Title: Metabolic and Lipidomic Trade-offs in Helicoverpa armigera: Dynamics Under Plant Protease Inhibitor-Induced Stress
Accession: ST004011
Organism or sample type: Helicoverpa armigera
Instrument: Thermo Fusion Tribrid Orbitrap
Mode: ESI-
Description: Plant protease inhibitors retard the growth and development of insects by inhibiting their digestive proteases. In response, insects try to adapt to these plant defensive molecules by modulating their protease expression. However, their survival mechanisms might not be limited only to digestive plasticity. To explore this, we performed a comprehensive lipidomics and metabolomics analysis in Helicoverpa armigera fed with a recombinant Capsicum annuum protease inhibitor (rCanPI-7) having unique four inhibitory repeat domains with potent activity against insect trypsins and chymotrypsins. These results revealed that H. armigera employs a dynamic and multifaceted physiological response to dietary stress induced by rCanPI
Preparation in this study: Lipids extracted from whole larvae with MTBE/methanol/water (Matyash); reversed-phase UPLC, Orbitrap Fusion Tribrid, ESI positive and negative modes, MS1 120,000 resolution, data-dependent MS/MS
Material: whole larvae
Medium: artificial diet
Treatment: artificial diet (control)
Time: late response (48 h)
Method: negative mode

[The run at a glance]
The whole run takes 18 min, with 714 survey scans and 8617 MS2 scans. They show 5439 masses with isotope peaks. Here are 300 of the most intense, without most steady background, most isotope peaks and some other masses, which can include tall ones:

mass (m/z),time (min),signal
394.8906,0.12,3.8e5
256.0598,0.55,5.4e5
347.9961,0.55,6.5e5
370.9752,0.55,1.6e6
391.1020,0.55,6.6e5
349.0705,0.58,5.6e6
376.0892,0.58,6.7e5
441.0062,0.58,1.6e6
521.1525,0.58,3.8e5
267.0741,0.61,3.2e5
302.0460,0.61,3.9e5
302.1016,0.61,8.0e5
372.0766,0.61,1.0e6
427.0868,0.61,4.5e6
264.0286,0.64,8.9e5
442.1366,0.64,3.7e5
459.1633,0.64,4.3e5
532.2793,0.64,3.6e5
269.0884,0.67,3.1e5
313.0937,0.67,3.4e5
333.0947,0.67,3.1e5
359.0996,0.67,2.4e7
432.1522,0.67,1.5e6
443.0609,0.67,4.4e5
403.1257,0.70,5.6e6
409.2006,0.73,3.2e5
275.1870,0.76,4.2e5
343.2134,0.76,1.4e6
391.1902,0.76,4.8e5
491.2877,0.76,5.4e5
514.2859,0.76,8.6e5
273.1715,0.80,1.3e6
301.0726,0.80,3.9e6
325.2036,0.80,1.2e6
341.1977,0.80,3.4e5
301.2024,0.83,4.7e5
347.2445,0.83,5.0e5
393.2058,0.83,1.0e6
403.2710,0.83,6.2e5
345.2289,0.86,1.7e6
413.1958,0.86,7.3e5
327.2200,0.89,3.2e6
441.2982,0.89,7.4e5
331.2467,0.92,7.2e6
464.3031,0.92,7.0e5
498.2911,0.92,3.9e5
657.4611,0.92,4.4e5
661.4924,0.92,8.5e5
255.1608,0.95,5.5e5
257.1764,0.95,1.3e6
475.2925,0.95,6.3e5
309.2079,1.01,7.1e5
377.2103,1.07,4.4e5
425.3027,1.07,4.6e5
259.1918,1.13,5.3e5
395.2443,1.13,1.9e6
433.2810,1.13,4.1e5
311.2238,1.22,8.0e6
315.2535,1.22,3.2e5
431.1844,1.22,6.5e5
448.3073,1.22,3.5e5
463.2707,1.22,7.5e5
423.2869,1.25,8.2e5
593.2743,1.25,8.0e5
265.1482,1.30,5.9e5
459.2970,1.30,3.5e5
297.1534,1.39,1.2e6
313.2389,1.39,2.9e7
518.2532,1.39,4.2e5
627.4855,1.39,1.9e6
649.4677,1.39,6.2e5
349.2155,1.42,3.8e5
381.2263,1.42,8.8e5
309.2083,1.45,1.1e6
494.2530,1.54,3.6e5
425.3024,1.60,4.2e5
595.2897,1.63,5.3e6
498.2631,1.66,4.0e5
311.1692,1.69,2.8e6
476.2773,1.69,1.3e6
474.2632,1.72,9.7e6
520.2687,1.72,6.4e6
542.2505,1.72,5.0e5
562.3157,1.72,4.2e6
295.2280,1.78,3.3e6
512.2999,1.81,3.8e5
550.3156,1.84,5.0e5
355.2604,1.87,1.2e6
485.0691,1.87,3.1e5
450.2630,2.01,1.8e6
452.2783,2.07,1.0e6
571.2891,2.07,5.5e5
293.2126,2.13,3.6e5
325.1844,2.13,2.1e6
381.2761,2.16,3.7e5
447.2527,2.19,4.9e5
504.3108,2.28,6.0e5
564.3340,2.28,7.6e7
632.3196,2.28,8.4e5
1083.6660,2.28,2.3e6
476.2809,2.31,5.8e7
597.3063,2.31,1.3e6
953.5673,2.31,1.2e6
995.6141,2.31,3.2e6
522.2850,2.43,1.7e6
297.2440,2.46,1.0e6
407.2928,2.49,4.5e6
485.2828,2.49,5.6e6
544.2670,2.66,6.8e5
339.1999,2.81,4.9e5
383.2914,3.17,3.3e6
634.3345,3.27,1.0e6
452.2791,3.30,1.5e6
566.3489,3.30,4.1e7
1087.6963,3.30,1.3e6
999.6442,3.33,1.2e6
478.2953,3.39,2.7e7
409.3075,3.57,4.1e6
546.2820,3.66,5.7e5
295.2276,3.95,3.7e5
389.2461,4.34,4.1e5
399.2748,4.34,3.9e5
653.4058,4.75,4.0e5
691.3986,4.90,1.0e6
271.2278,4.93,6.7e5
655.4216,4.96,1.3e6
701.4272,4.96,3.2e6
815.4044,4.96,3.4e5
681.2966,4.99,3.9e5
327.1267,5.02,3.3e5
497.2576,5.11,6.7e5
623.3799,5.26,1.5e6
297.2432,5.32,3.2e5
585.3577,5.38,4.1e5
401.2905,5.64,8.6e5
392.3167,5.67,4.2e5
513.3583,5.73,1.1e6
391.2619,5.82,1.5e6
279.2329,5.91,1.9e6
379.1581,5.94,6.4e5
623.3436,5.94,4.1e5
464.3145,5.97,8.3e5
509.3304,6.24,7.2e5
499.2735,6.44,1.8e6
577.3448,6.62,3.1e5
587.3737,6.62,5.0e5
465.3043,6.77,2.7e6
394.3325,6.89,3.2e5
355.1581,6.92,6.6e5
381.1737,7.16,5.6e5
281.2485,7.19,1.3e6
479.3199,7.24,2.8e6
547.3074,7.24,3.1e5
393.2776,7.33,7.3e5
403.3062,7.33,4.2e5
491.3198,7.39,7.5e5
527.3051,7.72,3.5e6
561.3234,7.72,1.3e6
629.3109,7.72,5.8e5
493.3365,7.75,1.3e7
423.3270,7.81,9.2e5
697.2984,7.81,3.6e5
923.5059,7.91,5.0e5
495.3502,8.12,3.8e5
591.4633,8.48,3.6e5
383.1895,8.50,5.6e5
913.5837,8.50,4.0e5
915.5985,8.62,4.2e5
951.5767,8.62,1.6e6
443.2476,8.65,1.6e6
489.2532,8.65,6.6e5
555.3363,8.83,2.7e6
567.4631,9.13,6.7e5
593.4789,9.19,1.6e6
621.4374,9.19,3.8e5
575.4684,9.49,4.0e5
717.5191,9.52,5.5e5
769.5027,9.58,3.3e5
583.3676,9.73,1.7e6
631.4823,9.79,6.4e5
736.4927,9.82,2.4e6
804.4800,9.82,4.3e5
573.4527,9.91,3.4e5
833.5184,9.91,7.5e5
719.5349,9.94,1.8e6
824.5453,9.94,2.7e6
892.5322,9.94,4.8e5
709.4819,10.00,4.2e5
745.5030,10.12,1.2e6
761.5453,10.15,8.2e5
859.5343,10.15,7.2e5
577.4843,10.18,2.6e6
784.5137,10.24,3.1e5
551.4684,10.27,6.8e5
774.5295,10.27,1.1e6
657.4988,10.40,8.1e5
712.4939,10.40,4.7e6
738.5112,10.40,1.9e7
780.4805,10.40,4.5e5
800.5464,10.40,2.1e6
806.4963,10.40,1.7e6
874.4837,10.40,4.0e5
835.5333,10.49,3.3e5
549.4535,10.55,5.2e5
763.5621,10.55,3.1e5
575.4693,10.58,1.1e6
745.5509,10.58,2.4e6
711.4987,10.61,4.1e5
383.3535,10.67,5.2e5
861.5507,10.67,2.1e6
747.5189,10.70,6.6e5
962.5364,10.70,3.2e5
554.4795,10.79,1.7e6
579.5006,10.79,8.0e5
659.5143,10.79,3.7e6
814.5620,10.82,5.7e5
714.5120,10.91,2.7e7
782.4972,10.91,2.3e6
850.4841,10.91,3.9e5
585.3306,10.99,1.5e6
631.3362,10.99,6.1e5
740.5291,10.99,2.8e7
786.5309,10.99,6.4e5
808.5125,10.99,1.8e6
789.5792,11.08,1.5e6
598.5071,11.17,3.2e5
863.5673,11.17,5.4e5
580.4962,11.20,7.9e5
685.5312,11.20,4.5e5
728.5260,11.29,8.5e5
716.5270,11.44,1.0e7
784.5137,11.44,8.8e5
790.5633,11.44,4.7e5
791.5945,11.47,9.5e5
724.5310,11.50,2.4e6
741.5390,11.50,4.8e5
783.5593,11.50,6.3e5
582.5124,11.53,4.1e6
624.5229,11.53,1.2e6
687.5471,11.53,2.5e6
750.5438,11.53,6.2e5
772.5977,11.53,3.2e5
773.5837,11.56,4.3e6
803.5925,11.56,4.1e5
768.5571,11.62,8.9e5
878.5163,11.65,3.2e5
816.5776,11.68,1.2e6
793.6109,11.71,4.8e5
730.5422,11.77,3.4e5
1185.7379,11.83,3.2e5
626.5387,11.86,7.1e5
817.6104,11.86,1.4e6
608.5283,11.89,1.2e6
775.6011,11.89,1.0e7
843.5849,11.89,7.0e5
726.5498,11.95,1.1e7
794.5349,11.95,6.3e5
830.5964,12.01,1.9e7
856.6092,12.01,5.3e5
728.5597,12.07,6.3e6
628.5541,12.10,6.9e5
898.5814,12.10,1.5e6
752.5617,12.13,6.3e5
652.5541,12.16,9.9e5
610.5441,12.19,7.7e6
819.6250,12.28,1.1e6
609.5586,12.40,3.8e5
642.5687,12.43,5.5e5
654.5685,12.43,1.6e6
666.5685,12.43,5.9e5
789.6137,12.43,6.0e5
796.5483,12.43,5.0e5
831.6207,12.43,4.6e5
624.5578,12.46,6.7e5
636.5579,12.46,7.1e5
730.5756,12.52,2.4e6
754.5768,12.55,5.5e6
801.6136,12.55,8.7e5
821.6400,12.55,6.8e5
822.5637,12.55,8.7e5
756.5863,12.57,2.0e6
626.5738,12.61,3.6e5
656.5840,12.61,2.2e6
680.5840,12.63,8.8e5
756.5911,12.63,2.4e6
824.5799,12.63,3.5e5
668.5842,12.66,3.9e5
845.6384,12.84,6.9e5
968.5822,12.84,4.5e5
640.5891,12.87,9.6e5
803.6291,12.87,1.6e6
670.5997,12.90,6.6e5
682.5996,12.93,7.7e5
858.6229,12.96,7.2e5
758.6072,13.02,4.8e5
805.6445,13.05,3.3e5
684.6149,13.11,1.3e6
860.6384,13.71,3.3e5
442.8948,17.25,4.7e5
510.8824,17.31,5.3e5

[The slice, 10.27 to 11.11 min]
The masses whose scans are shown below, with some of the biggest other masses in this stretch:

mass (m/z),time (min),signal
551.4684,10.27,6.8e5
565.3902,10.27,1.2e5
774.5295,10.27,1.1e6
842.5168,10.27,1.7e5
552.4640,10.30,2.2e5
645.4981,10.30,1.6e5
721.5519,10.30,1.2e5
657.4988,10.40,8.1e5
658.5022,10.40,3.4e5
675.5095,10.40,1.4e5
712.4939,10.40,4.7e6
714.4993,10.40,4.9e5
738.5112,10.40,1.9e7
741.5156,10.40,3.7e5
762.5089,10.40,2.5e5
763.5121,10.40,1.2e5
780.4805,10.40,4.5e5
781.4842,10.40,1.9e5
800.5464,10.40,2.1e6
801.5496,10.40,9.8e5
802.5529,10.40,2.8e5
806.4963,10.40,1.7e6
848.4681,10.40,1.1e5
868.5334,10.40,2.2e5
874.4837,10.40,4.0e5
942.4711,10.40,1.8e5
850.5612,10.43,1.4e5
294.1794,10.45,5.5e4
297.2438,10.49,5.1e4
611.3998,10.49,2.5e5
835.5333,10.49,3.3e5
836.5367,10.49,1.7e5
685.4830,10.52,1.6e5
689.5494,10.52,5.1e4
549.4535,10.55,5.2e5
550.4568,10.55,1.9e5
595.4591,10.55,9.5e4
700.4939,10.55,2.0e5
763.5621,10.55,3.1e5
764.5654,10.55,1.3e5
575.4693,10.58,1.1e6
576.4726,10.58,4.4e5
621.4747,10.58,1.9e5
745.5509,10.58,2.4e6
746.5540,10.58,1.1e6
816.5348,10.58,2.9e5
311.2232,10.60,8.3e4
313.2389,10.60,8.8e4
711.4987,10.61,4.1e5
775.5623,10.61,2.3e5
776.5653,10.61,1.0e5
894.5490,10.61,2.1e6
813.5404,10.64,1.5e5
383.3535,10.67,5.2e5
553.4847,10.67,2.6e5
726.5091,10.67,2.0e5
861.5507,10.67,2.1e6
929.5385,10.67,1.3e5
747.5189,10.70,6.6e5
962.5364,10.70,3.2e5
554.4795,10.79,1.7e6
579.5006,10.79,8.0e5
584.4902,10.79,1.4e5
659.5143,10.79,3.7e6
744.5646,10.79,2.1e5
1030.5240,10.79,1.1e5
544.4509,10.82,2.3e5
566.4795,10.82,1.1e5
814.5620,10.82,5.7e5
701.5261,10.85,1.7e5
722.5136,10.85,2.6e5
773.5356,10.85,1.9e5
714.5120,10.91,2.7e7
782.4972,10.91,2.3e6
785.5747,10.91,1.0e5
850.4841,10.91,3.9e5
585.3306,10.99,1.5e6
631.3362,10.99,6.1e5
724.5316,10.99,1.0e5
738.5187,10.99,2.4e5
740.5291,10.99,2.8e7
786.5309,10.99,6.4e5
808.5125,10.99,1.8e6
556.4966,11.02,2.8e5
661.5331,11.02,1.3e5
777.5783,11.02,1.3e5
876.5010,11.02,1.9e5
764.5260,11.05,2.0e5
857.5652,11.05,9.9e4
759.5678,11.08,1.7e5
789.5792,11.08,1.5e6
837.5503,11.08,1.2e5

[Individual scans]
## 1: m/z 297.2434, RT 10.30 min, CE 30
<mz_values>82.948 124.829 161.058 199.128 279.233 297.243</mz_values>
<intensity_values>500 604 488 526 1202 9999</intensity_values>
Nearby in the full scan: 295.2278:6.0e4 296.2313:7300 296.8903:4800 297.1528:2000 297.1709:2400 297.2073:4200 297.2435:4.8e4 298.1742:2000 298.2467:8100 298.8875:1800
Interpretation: Ion formula C18H33O3-; adduct and structure open. May be an in-source fragment.

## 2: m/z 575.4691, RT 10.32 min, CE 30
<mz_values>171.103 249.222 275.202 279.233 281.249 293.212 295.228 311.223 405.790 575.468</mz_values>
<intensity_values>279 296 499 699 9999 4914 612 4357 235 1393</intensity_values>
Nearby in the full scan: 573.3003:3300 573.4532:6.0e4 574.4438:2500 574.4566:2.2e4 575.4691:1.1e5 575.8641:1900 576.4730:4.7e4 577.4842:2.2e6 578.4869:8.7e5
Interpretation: Tentative composition C36H63O5-. (p = 0.84).
Fragment ions: 575.468 precursor | 311.223 C18H31O4- | 295.228 C18H31O3- | 293.212 C18H29O3- | 281.249 C18H33O2- | 279.233 C18H31O2- | 275.202 C18H27O2-

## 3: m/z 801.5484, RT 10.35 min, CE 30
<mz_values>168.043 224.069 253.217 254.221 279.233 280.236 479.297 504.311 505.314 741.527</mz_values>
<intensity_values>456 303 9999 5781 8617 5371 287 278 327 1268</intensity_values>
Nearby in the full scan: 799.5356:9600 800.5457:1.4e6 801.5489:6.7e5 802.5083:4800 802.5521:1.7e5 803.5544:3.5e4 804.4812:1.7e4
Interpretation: Lipid PC 34:3 (C42H78NO8P, [M+HCOO]-); chains and positions are not fixed. What was isolated is the M+1 isotope of that ion. (p = 0.93)

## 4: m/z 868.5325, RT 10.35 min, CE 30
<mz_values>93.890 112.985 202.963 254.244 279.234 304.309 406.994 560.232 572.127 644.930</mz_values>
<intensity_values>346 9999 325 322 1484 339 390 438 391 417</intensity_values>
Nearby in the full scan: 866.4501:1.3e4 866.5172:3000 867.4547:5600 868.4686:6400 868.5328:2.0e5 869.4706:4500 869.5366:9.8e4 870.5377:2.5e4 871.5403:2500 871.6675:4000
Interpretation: Tentative composition C46H79NO12P-. This scan alone may not settle the call. Some main peaks are unassigned, so the spectrum may be mixed.

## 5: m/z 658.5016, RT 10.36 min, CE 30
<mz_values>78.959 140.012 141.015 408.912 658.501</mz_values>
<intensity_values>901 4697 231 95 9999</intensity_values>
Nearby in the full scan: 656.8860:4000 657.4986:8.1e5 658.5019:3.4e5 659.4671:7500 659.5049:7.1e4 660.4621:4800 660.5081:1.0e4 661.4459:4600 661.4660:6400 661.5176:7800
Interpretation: Likely the lipid PE-Cer 34:2;O2 (C36H71N2O6P, [M-H]-). What was isolated is the M+1 isotope of that ion. (p = 0.82)

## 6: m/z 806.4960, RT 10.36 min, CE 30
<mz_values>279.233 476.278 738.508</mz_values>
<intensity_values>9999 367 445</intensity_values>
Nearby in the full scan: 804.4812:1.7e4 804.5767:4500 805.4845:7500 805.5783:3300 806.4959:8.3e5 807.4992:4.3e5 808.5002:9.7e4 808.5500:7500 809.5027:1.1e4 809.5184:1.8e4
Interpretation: Likely the lipid PE 36:4 (C41H74NO8P, [M-H+HCOONa]-). This ion alone may not settle the call. (p = 0.89).
Fragment ions: 279.233 C18H31O2-

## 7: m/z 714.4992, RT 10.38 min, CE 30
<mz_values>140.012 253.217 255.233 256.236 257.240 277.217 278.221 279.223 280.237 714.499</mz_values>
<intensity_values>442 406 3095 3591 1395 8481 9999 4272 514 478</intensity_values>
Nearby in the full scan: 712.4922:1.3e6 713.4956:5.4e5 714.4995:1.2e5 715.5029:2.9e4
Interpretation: Tentative composition C39H71NO8P-. What was isolated is the M+2 isotope of that ion. (p = 0.84)

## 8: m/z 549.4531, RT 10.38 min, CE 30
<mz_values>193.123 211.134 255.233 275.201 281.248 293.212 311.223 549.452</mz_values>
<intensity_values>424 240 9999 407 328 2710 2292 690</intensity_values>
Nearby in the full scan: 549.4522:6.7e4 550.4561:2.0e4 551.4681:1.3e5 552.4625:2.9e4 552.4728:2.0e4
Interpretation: Ion formula C34H61O5-; adduct and structure open. (p = 1.00).
Fragment ions: 549.452 precursor | 311.223 C18H31O4- | 293.212 C18H29O3- | 275.201 C18H27O2- | 255.233 C16H31O2- | 193.123 C12H17O2-

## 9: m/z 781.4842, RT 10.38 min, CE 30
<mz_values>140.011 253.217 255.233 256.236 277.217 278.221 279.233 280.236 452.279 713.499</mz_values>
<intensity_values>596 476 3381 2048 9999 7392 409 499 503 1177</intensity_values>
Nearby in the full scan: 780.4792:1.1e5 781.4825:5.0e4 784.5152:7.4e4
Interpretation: Tentative composition C40H75ClO10P-.
Fragment ions: 279.233 C18H31O2- | 277.217 C18H29O2- | 255.233 C16H31O2- | 253.217 C16H29O2-

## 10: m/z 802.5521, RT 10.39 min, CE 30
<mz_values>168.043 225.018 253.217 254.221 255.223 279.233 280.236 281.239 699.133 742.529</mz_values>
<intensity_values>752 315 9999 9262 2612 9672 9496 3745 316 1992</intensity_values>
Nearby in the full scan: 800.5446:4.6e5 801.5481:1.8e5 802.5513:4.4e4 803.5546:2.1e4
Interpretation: Likely the lipid PC 34:3 (C42H78NO8P, [M+HCOO]-). What was isolated is the M+2 isotope of that ion. (p = 0.72)

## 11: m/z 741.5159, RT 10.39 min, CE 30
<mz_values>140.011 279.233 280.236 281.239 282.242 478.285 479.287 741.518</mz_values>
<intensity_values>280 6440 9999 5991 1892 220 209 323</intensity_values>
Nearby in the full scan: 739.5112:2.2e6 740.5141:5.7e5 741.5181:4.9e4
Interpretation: Ion formula C38H75N2NaO8P-; adduct and structure open. This ion alone may not settle the call. (p = 0.95).
Fragment ions: 741.518 precursor | 279.233 C18H31O2-

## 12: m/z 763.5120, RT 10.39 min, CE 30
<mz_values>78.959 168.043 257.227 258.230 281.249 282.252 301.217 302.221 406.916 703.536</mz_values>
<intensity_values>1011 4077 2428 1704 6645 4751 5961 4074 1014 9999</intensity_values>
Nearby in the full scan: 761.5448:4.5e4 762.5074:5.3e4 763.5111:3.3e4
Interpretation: Ion formula C43H73NO8P-; adduct and structure open. What was isolated is the M+1 isotope of that ion.

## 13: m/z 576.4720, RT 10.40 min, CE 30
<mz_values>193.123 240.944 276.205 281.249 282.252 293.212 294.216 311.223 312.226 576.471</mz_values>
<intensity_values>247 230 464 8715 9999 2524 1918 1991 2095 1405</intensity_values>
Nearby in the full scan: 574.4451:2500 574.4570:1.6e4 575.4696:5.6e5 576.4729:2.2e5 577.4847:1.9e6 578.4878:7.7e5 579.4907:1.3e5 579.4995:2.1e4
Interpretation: Tentative composition C36H63O5-. What was isolated is the M+1 isotope of that ion.

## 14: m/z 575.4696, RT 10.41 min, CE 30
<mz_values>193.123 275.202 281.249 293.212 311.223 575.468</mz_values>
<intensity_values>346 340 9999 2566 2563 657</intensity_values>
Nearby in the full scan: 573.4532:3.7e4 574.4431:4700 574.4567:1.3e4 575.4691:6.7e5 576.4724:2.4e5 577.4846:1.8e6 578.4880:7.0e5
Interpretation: Tentative composition C36H63O5-. (p = 0.84). Likely class: Fatty Acyls.
Fragment ions: 575.468 precursor | 311.223 C18H31O4- | 293.212 C18H29O3- | 281.249 C18H33O2-

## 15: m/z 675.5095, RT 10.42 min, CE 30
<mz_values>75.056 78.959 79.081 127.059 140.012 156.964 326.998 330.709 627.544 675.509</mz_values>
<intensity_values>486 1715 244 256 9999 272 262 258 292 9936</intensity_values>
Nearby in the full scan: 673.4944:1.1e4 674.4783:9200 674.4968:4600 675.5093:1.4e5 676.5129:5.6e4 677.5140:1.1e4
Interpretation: Ion C36H72N2O7P-, likely [M-H]- of C36H73N2O7P; structure open. (p = 0.78).
Fragment ions: 675.509 precursor | 140.012 C2H7NO4P- | 78.959 O3P- | 75.056 C2H7N2O-

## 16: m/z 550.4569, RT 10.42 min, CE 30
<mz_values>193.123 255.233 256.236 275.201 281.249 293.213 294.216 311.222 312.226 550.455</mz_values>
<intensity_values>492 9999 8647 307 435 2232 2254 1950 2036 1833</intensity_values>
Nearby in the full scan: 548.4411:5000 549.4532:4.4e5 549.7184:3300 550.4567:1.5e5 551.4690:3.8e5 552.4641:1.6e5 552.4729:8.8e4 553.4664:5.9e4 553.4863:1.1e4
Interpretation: Ion formula C34H61O5-; adduct and structure open. What was isolated is the M+1 isotope of that ion. (p = 0.98)

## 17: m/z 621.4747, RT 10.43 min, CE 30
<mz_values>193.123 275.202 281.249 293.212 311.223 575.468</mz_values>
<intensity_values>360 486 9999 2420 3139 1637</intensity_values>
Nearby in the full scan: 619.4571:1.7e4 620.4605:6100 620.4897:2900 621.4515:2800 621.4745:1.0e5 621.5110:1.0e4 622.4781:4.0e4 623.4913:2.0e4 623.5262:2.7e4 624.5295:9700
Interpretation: Tentative composition C37H65O7-. (p = 0.85).
Fragment ions: 575.468 C36H63O5- (loss of CH2O2) | 311.223 C18H31O4- | 293.212 C18H29O3- | 281.249 C18H33O2- | 275.202 C18H27O2-

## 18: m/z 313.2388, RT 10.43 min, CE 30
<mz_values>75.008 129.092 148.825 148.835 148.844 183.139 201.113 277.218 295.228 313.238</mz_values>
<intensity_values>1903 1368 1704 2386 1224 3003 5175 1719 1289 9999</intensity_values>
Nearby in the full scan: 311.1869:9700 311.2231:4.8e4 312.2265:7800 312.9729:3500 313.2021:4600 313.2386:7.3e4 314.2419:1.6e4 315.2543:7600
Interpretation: Ion C18H33O4-, likely [M-H]- of C18H34O4; structure open. (p = 0.98). Likely class: Fatty Acyls.
Fragment ions: 313.238 precursor | 295.228 C18H31O3- (loss of H2O) | 277.218 C18H29O2- (loss of 2 H2O) | 201.113 C10H17O4- | 183.139 C11H19O2- | 129.092 C7H13O2- | 75.008 C2H3O3-

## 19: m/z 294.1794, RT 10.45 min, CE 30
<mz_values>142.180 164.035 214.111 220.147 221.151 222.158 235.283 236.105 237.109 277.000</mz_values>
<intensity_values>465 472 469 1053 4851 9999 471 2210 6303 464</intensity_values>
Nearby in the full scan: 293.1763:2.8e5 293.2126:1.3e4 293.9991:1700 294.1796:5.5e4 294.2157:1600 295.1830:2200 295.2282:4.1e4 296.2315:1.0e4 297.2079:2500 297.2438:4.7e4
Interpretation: Ion formula C17H25O4-; adduct and structure open. What was isolated is the M+1 isotope of that ion.

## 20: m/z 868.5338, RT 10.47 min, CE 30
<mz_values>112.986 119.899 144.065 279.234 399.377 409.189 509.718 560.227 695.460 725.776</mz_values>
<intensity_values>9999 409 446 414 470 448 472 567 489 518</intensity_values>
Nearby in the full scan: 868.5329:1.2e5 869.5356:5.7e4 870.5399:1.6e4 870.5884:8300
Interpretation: Tentative composition C46H79NO12P-. This scan alone may not settle the call. Some main peaks are unassigned, so the spectrum may be mixed.

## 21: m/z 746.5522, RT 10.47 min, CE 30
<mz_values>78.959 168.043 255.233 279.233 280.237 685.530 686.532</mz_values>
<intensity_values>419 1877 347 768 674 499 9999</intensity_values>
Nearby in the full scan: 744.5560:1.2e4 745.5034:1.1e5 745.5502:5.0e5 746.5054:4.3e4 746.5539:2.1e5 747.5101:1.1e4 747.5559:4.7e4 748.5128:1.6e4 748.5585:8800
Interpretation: Likely the lipid SM 34:2;O2 (C39H77N2O6P, [M+HCOO]-). What was isolated is the M+1 isotope of that ion. (p = 0.85)

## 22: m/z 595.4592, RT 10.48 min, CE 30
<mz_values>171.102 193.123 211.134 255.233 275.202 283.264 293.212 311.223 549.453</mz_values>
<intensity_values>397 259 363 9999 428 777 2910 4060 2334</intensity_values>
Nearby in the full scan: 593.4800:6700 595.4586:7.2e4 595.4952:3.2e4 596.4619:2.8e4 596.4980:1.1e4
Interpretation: Tentative composition C35H63O7-. (p = 0.84).
Fragment ions: 549.453 C34H61O5- (loss of CH2O2) | 311.223 C18H31O4- | 293.212 C18H29O3- | 283.264 C18H35O2- | 275.202 C18H27O2- | 255.233 C16H31O2-

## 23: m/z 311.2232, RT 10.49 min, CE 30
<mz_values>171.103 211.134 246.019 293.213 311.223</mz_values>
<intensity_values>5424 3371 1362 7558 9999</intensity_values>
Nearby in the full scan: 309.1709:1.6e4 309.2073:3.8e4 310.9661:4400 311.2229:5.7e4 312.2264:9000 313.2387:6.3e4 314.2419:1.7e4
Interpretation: Ion formula C18H31O4-; adduct and structure open. (p = 1.00). Likely class: Fatty Acyls. May be an in-source fragment.
Fragment ions: 311.223 precursor | 293.213 C18H29O3- (loss of H2O) | 211.134 C12H19O3- | 171.103 C9H15O3-

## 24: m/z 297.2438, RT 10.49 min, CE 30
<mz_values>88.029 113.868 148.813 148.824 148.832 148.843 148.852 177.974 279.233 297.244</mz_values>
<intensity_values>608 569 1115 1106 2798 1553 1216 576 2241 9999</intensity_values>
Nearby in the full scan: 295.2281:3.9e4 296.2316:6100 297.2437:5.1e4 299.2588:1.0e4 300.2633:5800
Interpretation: Ion formula C18H33O3-; adduct and structure open.

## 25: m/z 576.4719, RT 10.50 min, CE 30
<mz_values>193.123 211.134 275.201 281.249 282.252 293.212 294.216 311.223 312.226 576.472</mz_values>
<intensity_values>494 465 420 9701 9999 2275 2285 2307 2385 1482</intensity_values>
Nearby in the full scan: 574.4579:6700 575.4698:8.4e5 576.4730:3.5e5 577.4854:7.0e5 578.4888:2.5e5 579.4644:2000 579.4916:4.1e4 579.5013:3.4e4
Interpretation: Tentative composition C36H63O5-. What was isolated is the M+1 isotope of that ion.

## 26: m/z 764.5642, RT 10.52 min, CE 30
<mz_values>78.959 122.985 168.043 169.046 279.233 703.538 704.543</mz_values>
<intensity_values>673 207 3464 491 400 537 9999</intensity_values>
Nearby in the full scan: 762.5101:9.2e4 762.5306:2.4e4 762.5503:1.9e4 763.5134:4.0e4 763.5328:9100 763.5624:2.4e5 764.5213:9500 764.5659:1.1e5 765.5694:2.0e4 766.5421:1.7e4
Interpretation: Likely the lipid SM 34:1;O3 (C39H79N2O7P, [M+HCOO]-). What was isolated is the M+1 isotope of that ion. (p = 0.83)

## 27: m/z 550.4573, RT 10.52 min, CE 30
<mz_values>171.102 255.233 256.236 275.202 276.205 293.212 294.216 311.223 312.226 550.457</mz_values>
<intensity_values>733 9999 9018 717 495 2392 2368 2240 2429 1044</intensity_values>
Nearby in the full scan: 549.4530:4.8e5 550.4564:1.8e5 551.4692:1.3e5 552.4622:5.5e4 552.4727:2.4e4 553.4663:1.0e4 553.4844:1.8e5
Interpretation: Ion C34H61O5-, likely [M-H]- of C34H62O5; structure open. What was isolated is the M+1 isotope of that ion. (p = 0.92)

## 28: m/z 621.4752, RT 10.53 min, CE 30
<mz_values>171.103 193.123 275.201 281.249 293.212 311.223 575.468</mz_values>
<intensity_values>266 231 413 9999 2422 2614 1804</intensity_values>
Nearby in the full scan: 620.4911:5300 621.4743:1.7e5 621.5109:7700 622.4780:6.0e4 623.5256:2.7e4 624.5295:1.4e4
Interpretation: Tentative composition C37H65O7-. (p = 0.85).
Fragment ions: 575.468 C36H63O5- (loss of CH2O2) | 311.223 C18H31O4- | 293.212 C18H29O3- | 281.249 C18H33O2- | 275.201 C18H27O2-

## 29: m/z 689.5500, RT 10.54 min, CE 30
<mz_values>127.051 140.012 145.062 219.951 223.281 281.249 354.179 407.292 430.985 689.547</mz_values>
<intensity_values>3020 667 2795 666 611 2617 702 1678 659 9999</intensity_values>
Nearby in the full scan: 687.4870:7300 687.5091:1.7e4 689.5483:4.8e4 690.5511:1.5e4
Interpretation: Tentative composition C41H73N2O6-. (p = 0.87). Likely class: Carboxylic acids and derivatives. This scan alone may not settle the call.
Fragment ions: 689.547 precursor | 407.292 C23H39N2O4- | 354.179 C17H26N2O6-• | 281.249 C18H33O2- | 145.062 C5H9N2O3- | 140.012 C6H4O4-• | 127.051 C5H7N2O2-

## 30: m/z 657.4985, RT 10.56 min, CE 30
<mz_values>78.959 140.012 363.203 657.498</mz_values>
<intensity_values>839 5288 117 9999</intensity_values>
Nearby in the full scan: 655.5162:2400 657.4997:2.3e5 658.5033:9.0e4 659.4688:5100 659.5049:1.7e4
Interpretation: Tentatively the lipid PE-Cer 34:2;O2 (C36H71N2O6P, [M-H]-). (p = 0.51).
Fragment ions: 657.498 precursor | 140.012 C2H7NO4P- | 78.959 O3P-

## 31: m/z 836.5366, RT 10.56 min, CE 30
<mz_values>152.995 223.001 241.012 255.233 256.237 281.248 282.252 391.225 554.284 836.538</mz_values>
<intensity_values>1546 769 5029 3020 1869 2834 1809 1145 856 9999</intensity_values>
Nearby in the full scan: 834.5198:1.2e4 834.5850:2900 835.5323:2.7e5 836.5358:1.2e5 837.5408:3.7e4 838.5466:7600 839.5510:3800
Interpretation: Likely the lipid PI 34:1 (C43H81O13P, [M-H]-). What was isolated is the M+1 isotope of that ion. (p = 0.76)

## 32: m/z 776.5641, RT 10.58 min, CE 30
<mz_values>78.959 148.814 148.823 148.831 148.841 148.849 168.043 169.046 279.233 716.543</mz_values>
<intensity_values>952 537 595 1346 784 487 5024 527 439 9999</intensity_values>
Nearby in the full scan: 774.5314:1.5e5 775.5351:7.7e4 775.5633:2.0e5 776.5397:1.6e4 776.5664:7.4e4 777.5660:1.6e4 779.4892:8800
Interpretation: Likely the lipid SM 35:2;O3 (C40H79N2O7P, [M+HCOO]-). What was isolated is the M+1 isotope of that ion. (p = 0.77)

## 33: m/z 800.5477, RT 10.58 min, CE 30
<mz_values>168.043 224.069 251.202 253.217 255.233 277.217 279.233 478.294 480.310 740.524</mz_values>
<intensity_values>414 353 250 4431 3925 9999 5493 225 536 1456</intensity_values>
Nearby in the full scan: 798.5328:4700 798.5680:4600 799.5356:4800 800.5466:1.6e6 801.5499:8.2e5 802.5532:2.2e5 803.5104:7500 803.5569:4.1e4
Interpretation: Fragments are those of a phosphatidylcholine. Mass fits PC 34:3, C42H78NO8P, as [M+HCOO]-. Sum composition; the individual chains are not resolved.
Fragment ions: 740.524 C41H75NO8P- (loss of C2H4O2) | 480.310 C23H47NO7P- | 279.233 C18H31O2- | 277.217 C18H29O2- | 255.233 C16H31O2- | 253.217 C16H29O2- | 168.043 C4H11NO4P-

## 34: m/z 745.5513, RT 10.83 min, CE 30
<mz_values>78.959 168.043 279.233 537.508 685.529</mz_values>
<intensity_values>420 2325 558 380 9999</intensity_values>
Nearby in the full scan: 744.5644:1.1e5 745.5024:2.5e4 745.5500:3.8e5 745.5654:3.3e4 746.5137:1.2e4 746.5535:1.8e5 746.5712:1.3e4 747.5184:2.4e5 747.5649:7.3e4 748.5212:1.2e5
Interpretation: sphingomyelin; SM 34:2;O2; C39H77N2O6P; [M+HCOO]-.
Fragment ions: 685.529 C38H74N2O6P- (loss of C2H4O2) | 279.233 C18H31O2- | 168.043 C4H11NO4P- | 78.959 O3P-

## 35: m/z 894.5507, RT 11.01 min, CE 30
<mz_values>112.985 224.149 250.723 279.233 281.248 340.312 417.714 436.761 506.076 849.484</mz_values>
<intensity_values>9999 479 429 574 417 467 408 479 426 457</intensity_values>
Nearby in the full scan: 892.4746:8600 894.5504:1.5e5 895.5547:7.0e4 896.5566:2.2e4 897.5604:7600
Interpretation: Tentative composition C48H81NO12P-. This scan alone may not settle the call. Some main peaks are unassigned, so the spectrum may be mixed.

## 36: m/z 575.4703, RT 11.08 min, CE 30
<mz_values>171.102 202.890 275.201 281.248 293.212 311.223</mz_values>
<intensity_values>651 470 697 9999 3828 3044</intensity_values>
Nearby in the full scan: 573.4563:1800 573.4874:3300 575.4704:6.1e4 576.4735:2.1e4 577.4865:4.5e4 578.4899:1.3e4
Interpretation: Tentative composition C36H63O5-. (p = 0.84).
Fragment ions: 311.223 C18H31O4- | 293.212 C18H29O3- | 281.248 C18H33O2- | 275.201 C18H27O2- | 171.102 C9H15O3-

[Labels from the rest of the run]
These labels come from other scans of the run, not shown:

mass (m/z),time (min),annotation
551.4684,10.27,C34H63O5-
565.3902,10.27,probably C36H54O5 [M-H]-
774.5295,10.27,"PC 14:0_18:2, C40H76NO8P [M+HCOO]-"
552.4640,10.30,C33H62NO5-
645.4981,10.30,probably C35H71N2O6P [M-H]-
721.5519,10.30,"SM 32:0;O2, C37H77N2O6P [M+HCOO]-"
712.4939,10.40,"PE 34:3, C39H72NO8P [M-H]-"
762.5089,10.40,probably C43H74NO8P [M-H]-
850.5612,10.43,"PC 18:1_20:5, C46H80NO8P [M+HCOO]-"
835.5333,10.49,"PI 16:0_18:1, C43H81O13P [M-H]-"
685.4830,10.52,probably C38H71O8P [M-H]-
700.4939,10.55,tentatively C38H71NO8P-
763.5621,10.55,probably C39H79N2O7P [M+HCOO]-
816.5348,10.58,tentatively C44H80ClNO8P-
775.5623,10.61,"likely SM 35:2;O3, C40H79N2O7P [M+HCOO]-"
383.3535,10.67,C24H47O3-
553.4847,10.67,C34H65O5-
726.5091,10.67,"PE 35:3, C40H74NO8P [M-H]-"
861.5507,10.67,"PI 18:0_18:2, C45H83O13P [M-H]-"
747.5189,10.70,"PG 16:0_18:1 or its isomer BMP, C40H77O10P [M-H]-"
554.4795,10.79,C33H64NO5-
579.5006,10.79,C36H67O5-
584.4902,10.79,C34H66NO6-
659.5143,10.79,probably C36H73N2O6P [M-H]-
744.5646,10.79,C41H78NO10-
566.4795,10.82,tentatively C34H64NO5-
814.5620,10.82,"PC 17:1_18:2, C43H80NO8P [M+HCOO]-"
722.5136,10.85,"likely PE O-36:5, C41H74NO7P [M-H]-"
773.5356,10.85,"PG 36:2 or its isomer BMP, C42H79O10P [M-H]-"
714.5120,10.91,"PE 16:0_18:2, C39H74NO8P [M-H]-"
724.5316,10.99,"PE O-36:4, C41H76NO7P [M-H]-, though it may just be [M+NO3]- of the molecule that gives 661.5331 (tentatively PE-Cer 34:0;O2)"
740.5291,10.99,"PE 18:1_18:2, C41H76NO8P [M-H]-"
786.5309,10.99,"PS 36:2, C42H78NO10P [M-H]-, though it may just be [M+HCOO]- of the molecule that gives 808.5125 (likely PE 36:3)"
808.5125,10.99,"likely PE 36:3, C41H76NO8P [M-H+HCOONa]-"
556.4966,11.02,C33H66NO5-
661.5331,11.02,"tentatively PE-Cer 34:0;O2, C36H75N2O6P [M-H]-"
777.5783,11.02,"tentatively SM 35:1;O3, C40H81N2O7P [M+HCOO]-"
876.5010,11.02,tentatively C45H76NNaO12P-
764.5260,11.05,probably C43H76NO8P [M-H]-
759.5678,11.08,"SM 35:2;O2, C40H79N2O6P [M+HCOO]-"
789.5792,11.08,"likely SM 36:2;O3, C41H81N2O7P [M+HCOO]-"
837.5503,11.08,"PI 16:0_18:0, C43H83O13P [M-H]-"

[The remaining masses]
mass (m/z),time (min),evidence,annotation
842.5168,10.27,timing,probably [M+HCOO+HCOONa]- of the molecule that gives 774.5295 (PC 14:0_18:2)
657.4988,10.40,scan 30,"tentatively PE-Cer 34:2;O2, C36H71N2O6P [M-H]-"
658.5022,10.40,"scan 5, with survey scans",probably an isotope peak of 657.4988
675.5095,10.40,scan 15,probably C36H73N2O7P [M-H]-
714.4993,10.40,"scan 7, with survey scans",probably an isotope peak of 712.4939
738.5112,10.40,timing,probably [M-H]- of the molecule that gives 806.4963 (likely PE 36:4)
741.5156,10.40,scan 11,probably C38H75N2NaO8P-
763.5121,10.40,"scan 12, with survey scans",probably an isotope peak of 762.5089
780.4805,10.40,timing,probably [M-H+HCOONa]- of the molecule that gives 712.4939 (PE 34:3)
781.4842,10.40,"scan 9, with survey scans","probably an isotope peak of 780.4805, and not the ion that its scan alone suggests"
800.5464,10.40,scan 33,"PC 34:3, C42H78NO8P [M+HCOO]-"
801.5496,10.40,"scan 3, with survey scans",probably an isotope peak of 800.5464
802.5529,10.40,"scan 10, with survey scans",probably an isotope peak of 800.5464
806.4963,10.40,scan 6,"likely PE 36:4, C41H74NO8P [M-H+HCOONa]-"
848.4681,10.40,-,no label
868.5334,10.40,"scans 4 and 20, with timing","tentatively C46H79NO12P- (the spectrum may be mixed), though it may just be [M+HCOO+HCOONa]- of the molecule that gives 800.5464 (PC 34:3)"
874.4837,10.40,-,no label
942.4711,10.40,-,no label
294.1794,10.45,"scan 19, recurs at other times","perhaps an isotope peak of C17H25O4- (perhaps background, or a peak's tail)"
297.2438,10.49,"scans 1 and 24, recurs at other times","probably C18H33O3- (perhaps background, or a peak's tail)"
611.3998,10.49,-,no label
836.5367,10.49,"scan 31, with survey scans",probably an isotope peak of 835.5333
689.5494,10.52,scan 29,tentatively C41H73N2O6-
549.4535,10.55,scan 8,C34H61O5-
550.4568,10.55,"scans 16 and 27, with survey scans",probably an isotope peak of 549.4535
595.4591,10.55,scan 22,tentatively C35H63O7-
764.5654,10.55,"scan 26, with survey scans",probably an isotope peak of 763.5621
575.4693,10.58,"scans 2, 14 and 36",tentatively C36H63O5-
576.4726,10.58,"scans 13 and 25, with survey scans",probably an isotope peak of 575.4693
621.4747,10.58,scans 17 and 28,tentatively C37H65O7-
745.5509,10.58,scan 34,"SM 34:2;O2, C39H77N2O6P [M+HCOO]-"
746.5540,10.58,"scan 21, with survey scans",probably an isotope peak of 745.5509
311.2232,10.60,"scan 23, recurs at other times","C18H31O4- (perhaps background, or a peak's tail)"
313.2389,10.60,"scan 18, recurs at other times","probably C18H34O4 [M-H]- (perhaps background, or a peak's tail)"
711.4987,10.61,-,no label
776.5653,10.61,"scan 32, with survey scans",probably an isotope peak of 775.5623
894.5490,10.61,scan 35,tentatively C48H81NO12P- (the spectrum may be mixed)
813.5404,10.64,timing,probably [M+HCOO+HCOONa]- of the molecule that gives 745.5509 (SM 34:2;O2)
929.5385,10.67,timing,probably [M-H+HCOONa]- of the molecule that gives 861.5507 (PI 18:0_18:2)
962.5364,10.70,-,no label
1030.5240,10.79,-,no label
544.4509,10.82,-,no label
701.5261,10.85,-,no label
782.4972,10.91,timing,probably [M-H+HCOONa]- of the molecule that gives 714.5120 (PE 16:0_18:2)
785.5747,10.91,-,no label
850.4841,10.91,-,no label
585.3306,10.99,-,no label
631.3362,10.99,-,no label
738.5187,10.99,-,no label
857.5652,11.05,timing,probably [M+HCOO+HCOONa]- of the molecule that gives 789.5792 (likely SM 36:2;O3)

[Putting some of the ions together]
- At 10.27 min, 2 masses probably come from one molecule, PC 14:0_18:2 (C40H76NO8P): 774.5295 [M+HCOO]- and 842.5168 [M+HCOO+HCOONa]-.
- At 10.40 min, 2 masses probably come from one molecule, likely PE 36:4 (C41H74NO8P): 806.4963 [M-H+HCOONa]- and 738.5112 [M-H]-.
- At 10.40 min, 2 masses probably come from one molecule, PE 34:3 (C39H72NO8P): 712.4939 [M-H]- and 780.4805 [M-H+HCOONa]-.
- At 10.58 min, 2 masses probably come from one molecule, SM 34:2;O2 (C39H77N2O6P): 745.5509 [M+HCOO]- and 813.5404 [M+HCOO+HCOONa]-.
- At 10.67 min, 2 masses probably come from one molecule, PI 18:0_18:2 (C45H83O13P): 861.5507 [M-H]- and 929.5385 [M-H+HCOONa]-.
- At 10.91 min, 2 masses probably come from one molecule, PE 16:0_18:2 (C39H74NO8P): 714.5120 [M-H]- and 782.4972 [M-H+HCOONa]-.
- At 11.08 min, 2 masses probably come from one molecule, likely SM 36:2;O3 (C41H81N2O7P): 789.5792 [M+HCOO]- and 857.5652 [M+HCOO+HCOONa]-.